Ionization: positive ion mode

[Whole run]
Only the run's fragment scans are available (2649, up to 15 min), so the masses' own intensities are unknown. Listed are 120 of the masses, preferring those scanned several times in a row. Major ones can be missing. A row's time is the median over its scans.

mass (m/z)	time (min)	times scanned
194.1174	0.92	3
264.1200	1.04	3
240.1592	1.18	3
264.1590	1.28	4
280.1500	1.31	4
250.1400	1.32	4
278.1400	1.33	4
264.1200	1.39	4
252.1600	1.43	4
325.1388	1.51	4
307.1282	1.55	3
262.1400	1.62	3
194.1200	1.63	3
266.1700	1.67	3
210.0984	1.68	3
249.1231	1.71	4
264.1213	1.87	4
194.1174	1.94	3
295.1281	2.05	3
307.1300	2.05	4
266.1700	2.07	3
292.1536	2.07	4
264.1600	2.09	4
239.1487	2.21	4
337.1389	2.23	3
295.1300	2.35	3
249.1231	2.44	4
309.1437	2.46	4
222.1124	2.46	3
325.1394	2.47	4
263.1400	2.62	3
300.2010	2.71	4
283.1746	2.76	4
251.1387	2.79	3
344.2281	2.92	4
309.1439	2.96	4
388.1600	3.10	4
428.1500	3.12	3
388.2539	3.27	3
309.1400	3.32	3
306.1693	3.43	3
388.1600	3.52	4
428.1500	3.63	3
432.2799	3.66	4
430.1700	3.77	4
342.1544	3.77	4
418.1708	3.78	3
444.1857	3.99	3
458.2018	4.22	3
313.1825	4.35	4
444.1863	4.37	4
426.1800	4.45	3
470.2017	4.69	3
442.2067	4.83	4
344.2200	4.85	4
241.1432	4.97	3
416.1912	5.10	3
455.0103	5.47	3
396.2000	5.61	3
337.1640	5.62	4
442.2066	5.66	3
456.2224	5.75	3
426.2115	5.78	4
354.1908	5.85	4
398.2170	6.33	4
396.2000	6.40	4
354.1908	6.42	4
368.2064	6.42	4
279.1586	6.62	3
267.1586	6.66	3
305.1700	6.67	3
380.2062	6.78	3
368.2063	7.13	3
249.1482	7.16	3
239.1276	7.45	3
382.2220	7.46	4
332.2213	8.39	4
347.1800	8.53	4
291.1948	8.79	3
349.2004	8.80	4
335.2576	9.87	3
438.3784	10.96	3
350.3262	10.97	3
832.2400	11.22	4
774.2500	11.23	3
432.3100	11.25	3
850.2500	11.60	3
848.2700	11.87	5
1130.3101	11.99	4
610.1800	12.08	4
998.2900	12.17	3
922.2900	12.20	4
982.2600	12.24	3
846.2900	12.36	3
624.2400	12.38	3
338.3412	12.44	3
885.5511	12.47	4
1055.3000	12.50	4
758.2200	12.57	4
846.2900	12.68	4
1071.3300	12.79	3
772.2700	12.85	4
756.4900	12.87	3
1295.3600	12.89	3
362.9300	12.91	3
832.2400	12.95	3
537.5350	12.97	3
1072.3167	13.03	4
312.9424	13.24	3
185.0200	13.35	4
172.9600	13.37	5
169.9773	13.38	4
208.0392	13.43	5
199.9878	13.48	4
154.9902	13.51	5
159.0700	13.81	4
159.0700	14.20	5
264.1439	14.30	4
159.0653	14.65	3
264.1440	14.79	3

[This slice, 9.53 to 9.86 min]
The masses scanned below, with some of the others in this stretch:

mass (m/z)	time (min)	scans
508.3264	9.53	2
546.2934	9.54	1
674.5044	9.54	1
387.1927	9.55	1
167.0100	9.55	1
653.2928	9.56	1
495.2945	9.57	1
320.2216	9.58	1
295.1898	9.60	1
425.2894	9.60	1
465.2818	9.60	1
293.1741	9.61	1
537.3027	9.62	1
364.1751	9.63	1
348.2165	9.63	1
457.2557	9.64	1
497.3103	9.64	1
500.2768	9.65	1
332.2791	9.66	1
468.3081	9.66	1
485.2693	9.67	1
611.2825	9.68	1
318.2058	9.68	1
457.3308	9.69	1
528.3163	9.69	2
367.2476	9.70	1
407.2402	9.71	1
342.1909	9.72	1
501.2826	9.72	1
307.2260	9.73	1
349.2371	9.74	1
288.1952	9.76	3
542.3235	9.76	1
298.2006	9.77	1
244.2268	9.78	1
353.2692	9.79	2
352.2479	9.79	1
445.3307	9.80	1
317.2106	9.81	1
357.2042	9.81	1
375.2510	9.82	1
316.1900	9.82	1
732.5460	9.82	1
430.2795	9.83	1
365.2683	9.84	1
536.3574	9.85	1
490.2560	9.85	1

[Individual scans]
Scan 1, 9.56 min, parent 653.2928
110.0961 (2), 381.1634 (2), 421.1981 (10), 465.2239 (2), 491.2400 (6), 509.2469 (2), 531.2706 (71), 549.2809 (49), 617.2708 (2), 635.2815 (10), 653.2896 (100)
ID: Likely formula C34H46O11 ([M+Na]+, ion C34H46NaO11+).
Fragment ions: 421.1981 C24H30NaO5+; 491.2400 C28H36NaO6+; 531.2706 C31H40NaO6+; 549.2809 C31H42NaO7+; 635.2815 C34H44NaO10+; 653.2896 precursor

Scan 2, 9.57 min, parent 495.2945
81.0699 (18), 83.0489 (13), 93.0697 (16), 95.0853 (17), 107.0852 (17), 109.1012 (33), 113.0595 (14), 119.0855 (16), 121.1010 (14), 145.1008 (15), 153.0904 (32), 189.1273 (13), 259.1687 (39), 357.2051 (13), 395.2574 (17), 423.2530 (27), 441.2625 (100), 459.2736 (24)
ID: Composition C27H43O8+; not identified further.
Fragment ions: 81.0699 C6H9+; 83.0489 C5H7O+; 93.0697 C7H9+; 95.0853 C7H11+; 107.0852 C8H11+; 109.1012 C8H13+; 113.0595 C6H9O2+; 119.0855 C9H11+; 153.0904 C9H13O2+; 189.1273 C13H17O+; 259.1687 C17H23O2+; 395.2574 C26H35O3+; 423.2530 C27H35O4+; 441.2625 C27H37O5+; 459.2736 C27H39O6+

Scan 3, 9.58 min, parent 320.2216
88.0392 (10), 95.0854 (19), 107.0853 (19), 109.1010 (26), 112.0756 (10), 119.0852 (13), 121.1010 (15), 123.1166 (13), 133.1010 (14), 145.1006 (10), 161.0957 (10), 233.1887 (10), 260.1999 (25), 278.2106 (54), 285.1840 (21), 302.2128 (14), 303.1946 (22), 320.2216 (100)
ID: Composition C19H30NO3+; not identified further.
Fragment ions: 88.0392 C3H6NO2+; 95.0854 C7H11+; 107.0853 C8H11+; 109.1010 C8H13+; 112.0756 C6H10NO+; 119.0852 C9H11+; 123.1166 C9H15+; 161.0957 C11H13O+; 233.1887 C16H25O+; 260.1999 C17H26NO+; 278.2106 C17H28NO2+; 285.1840 C19H25O2+; 303.1946 C19H27O3+; 320.2216 precursor

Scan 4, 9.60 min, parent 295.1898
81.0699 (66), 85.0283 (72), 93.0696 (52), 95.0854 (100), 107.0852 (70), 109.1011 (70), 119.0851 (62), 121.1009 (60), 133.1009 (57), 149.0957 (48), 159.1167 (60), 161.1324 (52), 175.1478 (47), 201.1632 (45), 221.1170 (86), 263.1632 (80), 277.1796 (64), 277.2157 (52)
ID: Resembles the [M+H]+ spectrum of Walleminone (C=C1CC(O)C(O)C(C)C(=O)CC2C1CC2(C)C, m/z 253.1798); the precursor differs by +C2H2O. Formula C17H26O4, [M+H]+. The formula is firmer than the structure.
Fragment ions: 81.0699 C6H9+; 85.0283 C4H5O2+; 93.0696 C7H9+; 95.0854 C7H11+; 107.0852 C8H11+; 109.1011 C8H13+; 119.0851 C9H11+; 149.0957 C10H13O+; 161.1324 C12H17+; 175.1478 C13H19+; 221.1170 C13H17O3+; 277.1796 C17H25O3+

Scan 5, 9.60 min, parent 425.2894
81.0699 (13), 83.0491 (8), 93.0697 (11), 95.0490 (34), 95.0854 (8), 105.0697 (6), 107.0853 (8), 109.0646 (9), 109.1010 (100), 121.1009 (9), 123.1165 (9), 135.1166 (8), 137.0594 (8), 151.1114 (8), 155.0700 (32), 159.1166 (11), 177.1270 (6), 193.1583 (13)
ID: Composition C24H41O6+; not identified further.
Fragment ions: 81.0699 C6H9+; 83.0491 C5H7O+; 93.0697 C7H9+; 95.0490 C6H7O+; 95.0854 C7H11+; 105.0697 C8H9+; 107.0853 C8H11+; 109.0646 C7H9O+; 109.1010 C8H13+; 123.1165 C9H15+; 135.1166 C10H15+; 137.0594 C8H9O2+; 151.1114 C10H15O+; 155.0700 C8H11O3+; 159.1166 C12H15+; 177.1270 C12H17O+; 193.1583 C13H21O+

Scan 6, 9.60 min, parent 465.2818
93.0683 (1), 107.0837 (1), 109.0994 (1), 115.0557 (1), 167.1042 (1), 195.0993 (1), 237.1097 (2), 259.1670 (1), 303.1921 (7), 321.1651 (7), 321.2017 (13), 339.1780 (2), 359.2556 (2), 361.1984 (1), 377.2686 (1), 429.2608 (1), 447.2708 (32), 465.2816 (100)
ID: Likely formula C24H42O7 ([M+Na]+, ion C24H42NaO7+).
Fragment ions: 167.1042 C8H16NaO2+; 195.0993 C9H16NaO3+; 237.1097 C11H18NaO4+; 303.1921 C17H28NaO3+; 339.1780 C16H28NaO6+; 359.2556 C21H36NaO3+; 361.1984 C19H30NaO5+; 447.2708 C24H40NaO6+; 465.2816 precursor

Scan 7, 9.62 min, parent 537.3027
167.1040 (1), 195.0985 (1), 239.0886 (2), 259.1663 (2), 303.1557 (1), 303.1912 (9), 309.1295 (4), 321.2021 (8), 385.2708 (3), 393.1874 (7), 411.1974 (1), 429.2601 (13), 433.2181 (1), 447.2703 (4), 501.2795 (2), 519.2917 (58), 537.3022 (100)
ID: Likely formula C27H46O9 ([M+Na]+, ion C27H46NaO9+).
Fragment ions: 309.1295 C14H22NaO6+; 385.2708 C23H38NaO3+; 393.1874 C19H30NaO7+; 429.2601 C24H38NaO5+; 447.2703 C24H40NaO6+; 519.2917 C27H44NaO8+; 537.3022 precursor

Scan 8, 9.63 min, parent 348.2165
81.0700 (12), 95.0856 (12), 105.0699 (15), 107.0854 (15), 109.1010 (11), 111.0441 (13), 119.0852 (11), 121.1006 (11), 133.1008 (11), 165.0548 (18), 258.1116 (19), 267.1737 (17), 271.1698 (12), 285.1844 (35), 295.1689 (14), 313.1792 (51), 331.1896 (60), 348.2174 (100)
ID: Likely formula C20H26O4 ([M+NH4]+, ion C20H30NO4+).
Fragment ions: 81.0700 C6H9+; 95.0856 C7H11+; 105.0699 C8H9+; 107.0854 C8H11+; 109.1010 C8H13+; 111.0441 C6H7O2+; 119.0852 C9H11+; 165.0548 C9H9O3+; 267.1737 C19H23O+; 285.1844 C19H25O2+; 295.1689 C20H23O2+; 313.1792 C20H25O3+; 331.1896 C20H27O4+; 348.2174 precursor

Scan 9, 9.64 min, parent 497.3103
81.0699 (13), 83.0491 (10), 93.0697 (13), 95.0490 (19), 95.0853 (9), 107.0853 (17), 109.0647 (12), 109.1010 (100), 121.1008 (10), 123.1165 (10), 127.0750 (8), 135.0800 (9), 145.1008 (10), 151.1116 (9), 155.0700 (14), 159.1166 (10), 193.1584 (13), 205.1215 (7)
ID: Likely formula C27H44O8 ([M+H]+, ion C27H45O8+).
Fragment ions: 81.0699 C6H9+; 83.0491 C5H7O+; 93.0697 C7H9+; 95.0490 C6H7O+; 95.0853 C7H11+; 107.0853 C8H11+; 109.0647 C7H9O+; 109.1010 C8H13+; 123.1165 C9H15+; 127.0750 C7H11O2+; 135.0800 C9H11O+; 151.1116 C10H15O+; 155.0700 C8H11O3+; 159.1166 C12H15+; 193.1584 C13H21O+; 205.1215 C13H17O2+

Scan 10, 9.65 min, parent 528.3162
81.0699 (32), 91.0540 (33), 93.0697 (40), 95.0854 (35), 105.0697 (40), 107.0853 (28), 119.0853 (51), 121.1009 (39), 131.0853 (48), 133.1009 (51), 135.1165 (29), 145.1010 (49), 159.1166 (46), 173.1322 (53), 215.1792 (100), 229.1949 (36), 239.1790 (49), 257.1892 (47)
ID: Ion formula probably C27H46NO9+.
Fragment ions: 81.0699 C6H9+; 91.0540 C7H7+; 93.0697 C7H9+; 95.0854 C7H11+; 105.0697 C8H9+; 107.0853 C8H11+; 119.0853 C9H11+; 131.0853 C10H11+; 135.1165 C10H15+; 159.1166 C12H15+; 173.1322 C13H17+; 215.1792 C16H23+; 229.1949 C17H25+; 239.1790 C18H23+; 257.1892 C18H25O+

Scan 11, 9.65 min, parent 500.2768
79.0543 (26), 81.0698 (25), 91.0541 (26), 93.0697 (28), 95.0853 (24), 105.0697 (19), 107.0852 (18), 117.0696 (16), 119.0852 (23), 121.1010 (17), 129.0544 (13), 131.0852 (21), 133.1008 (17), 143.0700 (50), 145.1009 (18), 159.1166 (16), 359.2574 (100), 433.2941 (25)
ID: Lipid: LPE 20:5 (C25H42NO7P, [M+H]+). The chain is known only by its carbons and double bonds.
Fragment ions: 79.0543 C6H7+; 81.0698 C6H9+; 91.0541 C7H7+; 93.0697 C7H9+; 95.0853 C7H11+; 105.0697 C8H9+; 107.0852 C8H11+; 117.0696 C9H9+; 119.0852 C9H11+; 129.0544 C6H9O3+; 131.0852 C10H11+; 143.0700 C7H11O3+; 159.1166 C12H15+; 359.2574 C23H35O3+

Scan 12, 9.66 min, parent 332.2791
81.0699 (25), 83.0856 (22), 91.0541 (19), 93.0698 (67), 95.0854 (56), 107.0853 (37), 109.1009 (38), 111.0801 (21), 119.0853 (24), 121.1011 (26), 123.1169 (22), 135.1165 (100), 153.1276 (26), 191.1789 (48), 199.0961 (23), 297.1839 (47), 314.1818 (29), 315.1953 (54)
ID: Likely formula C18H34O4 ([M+NH4]+, ion C18H38NO4+).
Fragment ions: 81.0699 C6H9+; 83.0856 C6H11+; 91.0541 C7H7+; 93.0698 C7H9+; 95.0854 C7H11+; 107.0853 C8H11+; 109.1009 C8H13+; 111.0801 C7H11O+; 119.0853 C9H11+; 123.1169 C9H15+; 135.1165 C10H15+; 153.1276 C10H17O+

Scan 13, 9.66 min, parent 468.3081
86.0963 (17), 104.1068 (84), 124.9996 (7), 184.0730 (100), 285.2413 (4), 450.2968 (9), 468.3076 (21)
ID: lysophosphatidylcholine; LPC 14:0; C22H46NO7P; [M+H]+. The spectrum gives chain length, not branching or attachment site.
Fragment ions: 86.0963 C5H12N+; 104.1068 C5H14NO+; 124.9996 C2H6O4P+; 184.0730 C5H15NO4P+; 450.2968 C22H45NO6P+; 468.3076 precursor

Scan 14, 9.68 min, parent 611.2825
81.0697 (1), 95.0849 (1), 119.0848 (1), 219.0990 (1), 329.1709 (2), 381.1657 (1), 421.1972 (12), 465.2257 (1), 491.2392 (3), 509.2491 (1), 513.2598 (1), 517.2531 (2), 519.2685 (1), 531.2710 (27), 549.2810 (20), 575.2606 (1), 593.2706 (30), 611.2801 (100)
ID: Likely formula C32H44O10 ([M+Na]+, ion C32H44NaO10+).
Fragment ions: 329.1709 C18H26NaO4+; 421.1972 C24H30NaO5+; 491.2392 C28H36NaO6+; 531.2710 C31H40NaO6+; 549.2810 C31H42NaO7+; 593.2706 C32H42NaO9+; 611.2801 precursor

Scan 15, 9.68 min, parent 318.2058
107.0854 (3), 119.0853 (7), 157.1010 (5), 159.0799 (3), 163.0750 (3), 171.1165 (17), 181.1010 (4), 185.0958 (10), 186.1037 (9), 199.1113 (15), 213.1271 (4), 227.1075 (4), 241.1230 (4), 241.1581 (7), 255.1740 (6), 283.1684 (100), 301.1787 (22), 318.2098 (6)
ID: Composition C19H28NO3+; not identified further.
Fragment ions: 119.0853 C9H11+; 157.1010 C12H13+; 171.1165 C13H15+; 185.0958 C13H13O+; 199.1113 C14H15O+; 241.1581 C17H21O+; 255.1740 C18H23O+; 283.1684 C19H23O2+; 301.1787 C19H25O3+

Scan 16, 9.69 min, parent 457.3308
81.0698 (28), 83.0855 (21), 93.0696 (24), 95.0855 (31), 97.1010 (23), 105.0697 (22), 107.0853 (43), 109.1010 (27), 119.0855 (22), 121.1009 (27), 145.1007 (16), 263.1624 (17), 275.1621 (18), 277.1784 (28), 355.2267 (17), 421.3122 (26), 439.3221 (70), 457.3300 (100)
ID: Composition C29H45O4+; not identified further.
Fragment ions: 81.0698 C6H9+; 83.0855 C6H11+; 93.0696 C7H9+; 95.0855 C7H11+; 97.1010 C7H13+; 105.0697 C8H9+; 107.0853 C8H11+; 109.1010 C8H13+; 119.0855 C9H11+; 277.1784 C17H25O3+; 355.2267 C23H31O3+; 457.3300 precursor

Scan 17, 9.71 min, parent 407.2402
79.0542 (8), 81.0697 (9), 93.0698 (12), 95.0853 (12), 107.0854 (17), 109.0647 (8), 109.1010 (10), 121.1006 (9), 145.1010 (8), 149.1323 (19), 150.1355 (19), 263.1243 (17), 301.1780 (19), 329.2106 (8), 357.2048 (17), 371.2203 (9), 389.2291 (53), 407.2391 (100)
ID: Likely formula C21H36O6 ([M+Na]+, ion C21H36NaO6+).
Fragment ions: 79.0542 C6H7+; 81.0697 C6H9+; 93.0698 C7H9+; 95.0853 C7H11+; 107.0854 C8H11+; 109.0647 C7H9O+; 109.1010 C8H13+; 149.1323 C11H17+; 263.1243 C13H20NaO4+; 329.2106 C21H29O3+; 389.2291 C21H34NaO5+; 407.2391 precursor

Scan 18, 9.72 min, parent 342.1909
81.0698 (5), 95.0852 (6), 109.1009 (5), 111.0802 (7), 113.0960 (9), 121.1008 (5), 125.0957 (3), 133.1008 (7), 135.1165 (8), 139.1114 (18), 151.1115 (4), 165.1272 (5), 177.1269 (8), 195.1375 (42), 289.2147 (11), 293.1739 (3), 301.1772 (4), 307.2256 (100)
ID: Mass differences fit C8H13NO5 to 139.1114. Small ions: 139.1114 C9H15O+, 135.1165 C10H15+, 113.0960 C7H13O+, 111.0802 C7H11O+, 95.0852 C7H11+.

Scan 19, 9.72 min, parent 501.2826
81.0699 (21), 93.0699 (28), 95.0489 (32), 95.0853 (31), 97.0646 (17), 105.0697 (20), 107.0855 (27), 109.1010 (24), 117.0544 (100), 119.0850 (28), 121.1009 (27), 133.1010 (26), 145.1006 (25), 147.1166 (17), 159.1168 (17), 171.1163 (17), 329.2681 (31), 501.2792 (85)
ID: Tentatively the lipid LPG 16:0;O (C22H45O10P, [M+H]+). A better scan would help confirm this.
Fragment ions: 81.0699 C6H9+; 93.0699 C7H9+; 95.0489 C6H7O+; 95.0853 C7H11+; 97.0646 C6H9O+; 105.0697 C8H9+; 107.0855 C8H11+; 109.1010 C8H13+; 117.0544 C5H9O3+; 119.0850 C9H11+; 147.1166 C11H15+; 159.1168 C12H15+; 171.1163 C13H15+; 329.2681 C19H37O4+; 501.2792 precursor

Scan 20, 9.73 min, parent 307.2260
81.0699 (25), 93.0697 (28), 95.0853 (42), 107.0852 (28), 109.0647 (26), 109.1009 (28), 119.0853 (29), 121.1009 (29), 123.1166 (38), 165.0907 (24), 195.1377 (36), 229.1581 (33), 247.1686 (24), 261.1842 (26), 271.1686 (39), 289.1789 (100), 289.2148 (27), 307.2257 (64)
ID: Composition C19H31O3+; not identified further.
Fragment ions: 81.0699 C6H9+; 93.0697 C7H9+; 95.0853 C7H11+; 107.0852 C8H11+; 109.0647 C7H9O+; 109.1009 C8H13+; 119.0853 C9H11+; 123.1166 C9H15+; 165.0907 C10H13O2+; 195.1377 C12H19O2+; 229.1581 C16H21O+; 247.1686 C16H23O2+; 261.1842 C17H25O2+; 289.2148 C19H29O2+; 307.2257 precursor

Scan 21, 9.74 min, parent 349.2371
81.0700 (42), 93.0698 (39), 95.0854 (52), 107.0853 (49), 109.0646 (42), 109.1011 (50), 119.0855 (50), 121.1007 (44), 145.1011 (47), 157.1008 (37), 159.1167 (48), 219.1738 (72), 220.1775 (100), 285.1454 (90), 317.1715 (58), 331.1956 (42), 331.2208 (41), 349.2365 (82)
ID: Composition C21H33O4+; not identified further.
Fragment ions: 81.0700 C6H9+; 93.0698 C7H9+; 95.0854 C7H11+; 107.0853 C8H11+; 109.0646 C7H9O+; 109.1011 C8H13+; 119.0855 C9H11+; 157.1008 C12H13+; 159.1167 C12H15+; 219.1738 C15H23O+; 349.2365 precursor

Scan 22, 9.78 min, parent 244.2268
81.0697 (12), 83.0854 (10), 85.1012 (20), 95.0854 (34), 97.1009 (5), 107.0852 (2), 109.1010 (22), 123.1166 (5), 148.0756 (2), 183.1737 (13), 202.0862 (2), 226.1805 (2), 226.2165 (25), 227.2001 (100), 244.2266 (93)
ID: [M+H]+ of C14H29NO2; a weak lead is N-lauroylethanolamine, CCCCCCCCCCCC(=O)NCCO or something close to it.
Fragment ions: 81.0697 C6H9+; 83.0854 C6H11+; 85.1012 C6H13+; 95.0854 C7H11+; 97.1009 C7H13+; 109.1010 C8H13+; 123.1166 C9H15+; 183.1737 C12H23O+; 226.2165 C14H28NO+; 227.2001 C14H27O2+; 244.2266 precursor

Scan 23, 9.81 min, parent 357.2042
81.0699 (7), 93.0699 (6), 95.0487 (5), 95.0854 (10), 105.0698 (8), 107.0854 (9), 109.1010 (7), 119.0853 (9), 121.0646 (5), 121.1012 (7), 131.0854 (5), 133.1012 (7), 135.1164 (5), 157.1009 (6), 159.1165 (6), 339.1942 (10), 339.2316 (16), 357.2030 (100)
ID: Mass differences fit H2O to 339.1942. Small ions: 159.1165 C12H15+, 157.1009 C12H13+, 135.1164 C10H15+, 131.0854 C10H11+, 121.0646 C8H9O+, 119.0853 C9H11+, 109.1010 C8H13+, 107.0854 C8H11+, 105.0698 C8H9+, 95.0854 C7H11+, 95.0487 C6H7O+, 93.0699 C7H9+, 81.0699 C6H9+.

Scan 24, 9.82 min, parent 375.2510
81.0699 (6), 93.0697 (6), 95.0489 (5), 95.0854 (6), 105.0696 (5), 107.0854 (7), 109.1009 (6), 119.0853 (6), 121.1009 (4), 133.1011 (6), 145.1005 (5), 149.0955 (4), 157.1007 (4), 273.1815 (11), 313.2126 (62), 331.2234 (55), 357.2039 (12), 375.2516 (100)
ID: Ion formula probably C21H36NaO4+. This ion alone may not settle the call.
Fragment ions: 81.0699 C6H9+; 93.0697 C7H9+; 95.0489 C6H7O+; 95.0854 C7H11+; 105.0696 C8H9+; 107.0854 C8H11+; 109.1009 C8H13+; 119.0853 C9H11+; 149.0955 C10H13O+; 157.1007 C12H13+; 273.1815 C16H26NaO2+; 313.2126 C19H30NaO2+; 331.2234 C19H32NaO3+; 375.2516 precursor

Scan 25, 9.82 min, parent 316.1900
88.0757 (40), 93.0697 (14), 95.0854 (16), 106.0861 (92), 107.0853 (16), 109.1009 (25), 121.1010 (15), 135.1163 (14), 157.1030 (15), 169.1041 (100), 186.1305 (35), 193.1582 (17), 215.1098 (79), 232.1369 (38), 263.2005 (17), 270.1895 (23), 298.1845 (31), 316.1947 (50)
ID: Small ions: 135.1163 C10H15+, 109.1009 C8H13+, 107.0853 C8H11+, 106.0861 C4H12NO2+, 95.0854 C7H11+, 93.0697 C7H9+, 88.0757 C4H10NO+.

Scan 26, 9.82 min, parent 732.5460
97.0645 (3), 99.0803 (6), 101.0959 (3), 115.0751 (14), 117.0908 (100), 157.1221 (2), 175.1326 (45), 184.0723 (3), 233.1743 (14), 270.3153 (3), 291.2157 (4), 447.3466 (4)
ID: [M+NH4]+ of C36H74O13, probably PPG (12), CC(O)COC(C)COC(C)COC(C)COC(C)COC(C)COC(C)COC(C)COC(C)COC(C)COC(C)COC(C)CO.
Ranked candidates for C36H74O13 [M+NH4]+: PPG (12), CC(O)COC(C)COC(C)COC(C)COC(C)COC(C)COC(C)COC(C)COC(C)COC(C)COC(C)COC(C)CO, p=89%; none of these, p=11%
Fragment ions: 99.0803 C6H11O+; 115.0751 C6H11O2+; 117.0908 C6H13O2+; 175.1326 C9H19O3+; 233.1743 C12H25O4+

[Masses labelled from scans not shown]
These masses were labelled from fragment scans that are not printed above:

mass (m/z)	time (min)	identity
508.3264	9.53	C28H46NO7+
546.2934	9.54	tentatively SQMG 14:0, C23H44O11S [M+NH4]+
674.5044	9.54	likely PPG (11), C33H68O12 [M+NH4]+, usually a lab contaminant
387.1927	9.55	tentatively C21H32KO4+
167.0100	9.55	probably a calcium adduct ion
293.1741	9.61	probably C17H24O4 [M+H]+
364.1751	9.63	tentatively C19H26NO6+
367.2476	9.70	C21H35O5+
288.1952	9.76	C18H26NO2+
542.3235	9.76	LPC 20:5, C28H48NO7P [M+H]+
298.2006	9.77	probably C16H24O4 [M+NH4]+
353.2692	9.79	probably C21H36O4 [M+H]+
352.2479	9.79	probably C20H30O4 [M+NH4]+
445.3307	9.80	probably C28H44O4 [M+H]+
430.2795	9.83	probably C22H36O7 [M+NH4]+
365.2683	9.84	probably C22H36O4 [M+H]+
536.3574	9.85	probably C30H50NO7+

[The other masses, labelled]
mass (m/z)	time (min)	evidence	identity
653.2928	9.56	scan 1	probably C34H46O11 [M+Na]+
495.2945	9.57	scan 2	C27H43O8+
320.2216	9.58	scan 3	C19H30NO3+
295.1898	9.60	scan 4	probably C17H26O4 [M+H]+
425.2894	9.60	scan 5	C24H41O6+
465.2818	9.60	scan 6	probably C24H42O7 [M+Na]+
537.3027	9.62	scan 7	probably C27H46O9 [M+Na]+
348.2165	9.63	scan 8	probably C20H26O4 [M+NH4]+
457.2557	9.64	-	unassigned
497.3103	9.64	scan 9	probably C27H44O8 [M+H]+
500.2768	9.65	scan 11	LPE 20:5, C25H42NO7P [M+H]+
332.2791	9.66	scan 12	probably C18H34O4 [M+NH4]+
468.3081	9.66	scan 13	LPC 14:0, C22H46NO7P [M+H]+
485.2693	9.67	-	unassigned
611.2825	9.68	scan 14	probably C32H44O10 [M+Na]+
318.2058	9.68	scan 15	C19H28NO3+
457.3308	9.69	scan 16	C29H45O4+
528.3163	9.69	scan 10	tentatively C27H46NO9+
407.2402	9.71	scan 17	probably C21H36O6 [M+Na]+
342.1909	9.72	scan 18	unassigned
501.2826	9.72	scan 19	tentatively LPG 16:0;O, C22H45O10P [M+H]+
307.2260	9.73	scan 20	C19H31O3+
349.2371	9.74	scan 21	C21H33O4+
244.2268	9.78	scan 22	tentatively N-lauroylethanolamine or an isomer, C14H29NO2 [M+H]+
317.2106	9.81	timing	probably [M+H-H2O]+ of the molecule that gives 352.2479 (C20H30O4)
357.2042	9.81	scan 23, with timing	probably [M+Na]+ of the molecule that gives 352.2479 (C20H30O4)
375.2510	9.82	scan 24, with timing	probably [M+Na]+ of the molecule that gives 353.2692 (C21H36O4)
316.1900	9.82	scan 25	unassigned
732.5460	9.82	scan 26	likely PPG (12), C36H74O13 [M+NH4]+, usually a lab contaminant
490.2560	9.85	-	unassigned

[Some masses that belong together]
- At 9.79 min, 2 masses probably come from one molecule, C21H36O4: 353.2692 [M+H]+ and 375.2510 [M+Na]+.
- At 9.79 min, 3 masses probably come from one molecule, C20H30O4: 352.2479 [M+NH4]+, 357.2042 [M+Na]+ and 317.2106 [M+H-H2O]+.